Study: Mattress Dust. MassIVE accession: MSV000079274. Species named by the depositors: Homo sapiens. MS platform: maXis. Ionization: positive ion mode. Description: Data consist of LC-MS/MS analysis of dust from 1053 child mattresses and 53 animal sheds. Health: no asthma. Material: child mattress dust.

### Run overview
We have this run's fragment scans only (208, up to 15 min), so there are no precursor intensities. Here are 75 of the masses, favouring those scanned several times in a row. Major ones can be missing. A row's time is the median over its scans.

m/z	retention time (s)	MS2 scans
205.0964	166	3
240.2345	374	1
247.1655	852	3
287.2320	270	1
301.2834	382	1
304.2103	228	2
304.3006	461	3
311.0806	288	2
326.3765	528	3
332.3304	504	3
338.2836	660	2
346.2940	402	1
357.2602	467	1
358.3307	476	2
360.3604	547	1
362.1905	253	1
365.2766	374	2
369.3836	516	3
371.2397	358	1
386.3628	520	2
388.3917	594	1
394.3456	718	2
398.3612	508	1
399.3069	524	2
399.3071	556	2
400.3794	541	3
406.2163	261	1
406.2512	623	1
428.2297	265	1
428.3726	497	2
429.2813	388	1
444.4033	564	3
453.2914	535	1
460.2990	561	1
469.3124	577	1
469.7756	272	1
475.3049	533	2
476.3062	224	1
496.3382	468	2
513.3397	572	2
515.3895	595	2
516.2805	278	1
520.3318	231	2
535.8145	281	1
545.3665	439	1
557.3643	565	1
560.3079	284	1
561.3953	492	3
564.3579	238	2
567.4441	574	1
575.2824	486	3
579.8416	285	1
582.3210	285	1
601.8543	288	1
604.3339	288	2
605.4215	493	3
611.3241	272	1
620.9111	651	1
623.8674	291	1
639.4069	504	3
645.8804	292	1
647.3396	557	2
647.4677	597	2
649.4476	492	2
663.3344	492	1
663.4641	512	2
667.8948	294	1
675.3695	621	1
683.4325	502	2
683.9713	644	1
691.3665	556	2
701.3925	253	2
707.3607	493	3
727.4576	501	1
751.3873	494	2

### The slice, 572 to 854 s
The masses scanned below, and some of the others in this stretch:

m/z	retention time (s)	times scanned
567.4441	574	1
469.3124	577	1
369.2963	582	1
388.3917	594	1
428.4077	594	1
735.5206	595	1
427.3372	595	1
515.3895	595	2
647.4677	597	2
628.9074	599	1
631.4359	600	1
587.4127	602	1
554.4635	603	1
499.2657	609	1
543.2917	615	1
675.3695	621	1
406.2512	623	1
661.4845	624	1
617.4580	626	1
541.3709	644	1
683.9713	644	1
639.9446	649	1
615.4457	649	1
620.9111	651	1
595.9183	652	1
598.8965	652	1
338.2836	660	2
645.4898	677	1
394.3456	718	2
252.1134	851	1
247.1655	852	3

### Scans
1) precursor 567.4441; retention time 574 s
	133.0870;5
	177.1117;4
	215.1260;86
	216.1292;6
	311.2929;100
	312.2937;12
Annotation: Best ion formula, uncertain: C30H63O9+. A better scan would help confirm this.
Structure candidates for C30H62O9 [M+H]+, most likely first: 31% CCCCCCCCCCCCCCOCCOCCOCCOCCOCCOCCOCCOCCO | 69% something else
Fragment ions: 311.2929: C20H39O2+ | 215.1260: C11H19O4+ | 177.1117: C8H17O4+ | 133.0870: C6H13O3+

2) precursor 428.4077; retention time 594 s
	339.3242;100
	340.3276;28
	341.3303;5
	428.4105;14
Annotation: C26H54NO3+; most likely C26H54NO3 as [M]+. No structure assigned.
Structure candidates for C26H54NO3 [M]+, most likely first: 17% CCCCCCCCCCCCCCCCCCCC(=O)OCC[N+](C)(C)CCO (in silico) | 83% something else
Fragment ions: 428.4105: C26H54NO3+ precursor | 339.3242: C22H43O2+ loss of C4H11NO

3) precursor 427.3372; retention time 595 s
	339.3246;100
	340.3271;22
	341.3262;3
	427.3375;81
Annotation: [M+Na]+ of C23H48O5; a weak lead is 2-[2-[2-(2-pentadecoxyethoxy)ethoxy]ethoxy]ethanol, CCCCCCCCCCCCCCCOCCOCCOCCOCCO or something close to it. Likely class: Organooxygen compounds. Another ion of the same compound would help confirm this.
Fragment ions: 427.3375: C23H48NaO5+ precursor | 339.3246: C22H43O2+

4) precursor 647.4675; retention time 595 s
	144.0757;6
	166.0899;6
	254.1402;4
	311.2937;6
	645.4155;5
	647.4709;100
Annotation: Best ion formula, uncertain: C33H68NaO10+. A better scan would help confirm this.

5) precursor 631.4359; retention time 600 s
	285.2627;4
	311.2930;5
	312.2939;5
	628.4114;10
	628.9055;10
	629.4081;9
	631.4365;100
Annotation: Best ion formula, uncertain: C32H64NaO10+. Another ion of the same compound would help confirm this.

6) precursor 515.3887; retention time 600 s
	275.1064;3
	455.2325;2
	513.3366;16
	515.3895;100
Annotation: Best ion formula, uncertain: C27H56NaO7+. Another ion of the same compound would help confirm this.

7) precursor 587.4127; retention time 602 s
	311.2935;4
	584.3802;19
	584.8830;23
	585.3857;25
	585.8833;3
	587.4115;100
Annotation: Composition C30H60NaO9+; not identified further. Another ion of the same compound would help confirm this.

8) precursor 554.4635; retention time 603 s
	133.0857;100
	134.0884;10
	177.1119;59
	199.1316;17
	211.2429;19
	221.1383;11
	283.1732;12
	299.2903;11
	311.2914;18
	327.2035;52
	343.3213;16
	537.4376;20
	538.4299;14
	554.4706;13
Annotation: [M+NH4]+ of C29H60O8; a weak lead is CCCCCCCCCCCCCCCOCCOCCOCCOCCOCCOCCOCCO or something close to it.
Fragment ions: 538.4299: C28H60NO8+ loss of CH4 | 537.4376: C29H61O8+ loss of NH3 | 327.2035: C14H31O8+ | 283.1732: C12H27O7+ | 211.2429: C15H31+ | 199.1316: C11H19O3+

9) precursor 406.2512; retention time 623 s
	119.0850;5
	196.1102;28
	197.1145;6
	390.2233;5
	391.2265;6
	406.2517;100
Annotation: [M+H]+ of C30H31N, probably diAMS, CC(C)(c1ccccc1)c1ccc(Nc2ccc(C(C)(C)c3ccccc3)cc2)cc1. Likely class: Benzene and substituted derivatives.
Structure candidates for C30H31N [M+H]+, most likely first: 84% diAMS, CC(C)(c1ccccc1)c1ccc(Nc2ccc(C(C)(C)c3ccccc3)cc2)cc1 | 16% something else
Fragment ions: 406.2517: C30H32N+ precursor | 390.2233: C29H28N+ loss of CH4 | 196.1102: C14H14N+ | 119.0850: C9H11+

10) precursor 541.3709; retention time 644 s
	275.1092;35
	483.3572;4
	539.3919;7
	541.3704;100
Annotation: [M+Na]+ of C28H54O8; probably CCCCCCCCCCCCCCCCCC(=O)OCCOCCOCCOCCOCC(=O)O or a near isomer. Likely class: Carboxylic acids and derivatives. A better scan would help confirm this.

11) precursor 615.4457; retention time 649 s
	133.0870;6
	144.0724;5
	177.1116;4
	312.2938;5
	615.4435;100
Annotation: C32H64NaO9+; most likely C32H64O9 as [M+Na]+. No structure assigned. Likely class: Fatty Acyls. Another ion of the same compound would help confirm this.

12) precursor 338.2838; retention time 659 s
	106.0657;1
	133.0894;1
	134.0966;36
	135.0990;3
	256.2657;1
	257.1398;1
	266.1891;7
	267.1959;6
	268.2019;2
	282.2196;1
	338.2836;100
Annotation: [M+H]+ of C24H35N, probably CC(C)(C)CC(C)(C)c1ccc(Nc2ccc(C(C)(C)C)cc2)cc1. Likely class: Benzene and substituted derivatives.
Structure candidates for C24H35N [M+H]+, most likely first: 75% CC(C)(C)CC(C)(C)c1ccc(Nc2ccc(C(C)(C)C)cc2)cc1 | 25% something else
Fragment ions: 338.2836: C24H36N+ precursor | 266.1891: C19H24N+ loss of C5H12 | 134.0966: C9H12N+

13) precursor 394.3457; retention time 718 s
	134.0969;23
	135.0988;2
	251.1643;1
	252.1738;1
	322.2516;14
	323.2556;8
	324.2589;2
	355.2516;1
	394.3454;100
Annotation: [M+H]+ of C28H43N, probably DODPA, CC(C)(C)CC(C)(C)c1ccc(Nc2ccc(C(C)(C)CC(C)(C)C)cc2)cc1. Likely class: Benzene and substituted derivatives.
Structure candidates for C28H43N [M+H]+, most likely first: 71% DODPA, CC(C)(C)CC(C)(C)c1ccc(Nc2ccc(C(C)(C)CC(C)(C)C)cc2)cc1 | 12% CCCCCC(C)(C)c1ccc(Nc2ccc(C(C)(C)CCCCC)cc2)cc1 | 4% CCC(C)(C)C(C)(C)c1ccc(Nc2ccc(C(C)(C)C(C)(C)CC)cc2)cc1 | 13% something else
Fragment ions: 394.3454: C28H44N+ precursor | 322.2516: C23H32N+ loss of C5H12 | 134.0969: C9H12N+

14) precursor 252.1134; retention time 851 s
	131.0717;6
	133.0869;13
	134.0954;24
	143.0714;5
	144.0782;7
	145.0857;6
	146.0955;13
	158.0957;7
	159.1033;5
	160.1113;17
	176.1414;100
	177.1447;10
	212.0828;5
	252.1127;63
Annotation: Ranked ion formulas (unconfirmed): C14H19ClNO+, score 0.11.

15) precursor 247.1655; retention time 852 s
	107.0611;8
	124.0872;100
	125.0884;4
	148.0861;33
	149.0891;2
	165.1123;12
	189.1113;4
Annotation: Best ion formula, uncertain: C12H19N6+.
Fragment ions: 165.1123: C8H13N4+ loss of C4H6N2 | 148.0861: C8H10N3+ loss of C4H9N3 | 124.0872: C6H10N3+ loss of C6H9N3 | 107.0611: C6H7N2+ loss of C6H12N4

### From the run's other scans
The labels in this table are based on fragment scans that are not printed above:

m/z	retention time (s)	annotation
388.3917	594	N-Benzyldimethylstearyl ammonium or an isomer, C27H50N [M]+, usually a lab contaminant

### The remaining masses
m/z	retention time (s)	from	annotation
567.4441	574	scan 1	tentatively C30H63O9+
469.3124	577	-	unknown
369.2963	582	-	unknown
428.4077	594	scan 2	probably C26H54NO3 [M]+
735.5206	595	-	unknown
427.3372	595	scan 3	tentatively 2-[2-[2-(2-pentadecoxyethoxy)ethoxy]ethoxy]ethanol or an isomer, C23H48O5 [M+Na]+, usually a lab contaminant
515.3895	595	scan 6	tentatively C27H56NaO7+
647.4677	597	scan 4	tentatively C33H68NaO10+
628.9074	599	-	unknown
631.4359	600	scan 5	tentatively C32H64NaO10+
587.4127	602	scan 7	probably C30H60NaO9+
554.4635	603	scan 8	tentatively CCCCCCCCCCCCCCCOCCOCCOCCOCCOCCOCCOCCO or an isomer, C29H60O8 [M+NH4]+, usually a lab contaminant
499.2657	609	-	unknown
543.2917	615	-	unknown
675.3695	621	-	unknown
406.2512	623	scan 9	likely diAMS, C30H31N [M+H]+, usually a lab contaminant
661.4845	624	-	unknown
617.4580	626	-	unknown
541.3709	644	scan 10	likely CCCCCCCCCCCCCCCCCC(=O)OCCOCCOCCOCCOCC(=O)O or an isomer, C28H54O8 [M+Na]+, usually a lab contaminant
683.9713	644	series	probably a PEG-type polymer or detergent, one of a series 44.026 Da apart in neutral mass
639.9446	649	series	probably a PEG-type polymer or detergent, one of a series 44.026 Da apart in neutral mass
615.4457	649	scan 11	probably C32H64O9 [M+Na]+
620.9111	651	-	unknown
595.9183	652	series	probably a PEG-type polymer or detergent, one of a series 44.026 Da apart in neutral mass
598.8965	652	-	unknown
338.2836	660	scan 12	likely CC(C)(C)CC(C)(C)c1ccc(Nc2ccc(C(C)(C)C)cc2)cc1, C24H35N [M+H]+, usually a lab contaminant
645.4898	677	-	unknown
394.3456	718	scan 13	likely DODPA, C28H43N [M+H]+, usually a lab contaminant
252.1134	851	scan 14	unknown
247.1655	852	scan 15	tentatively C12H19N6+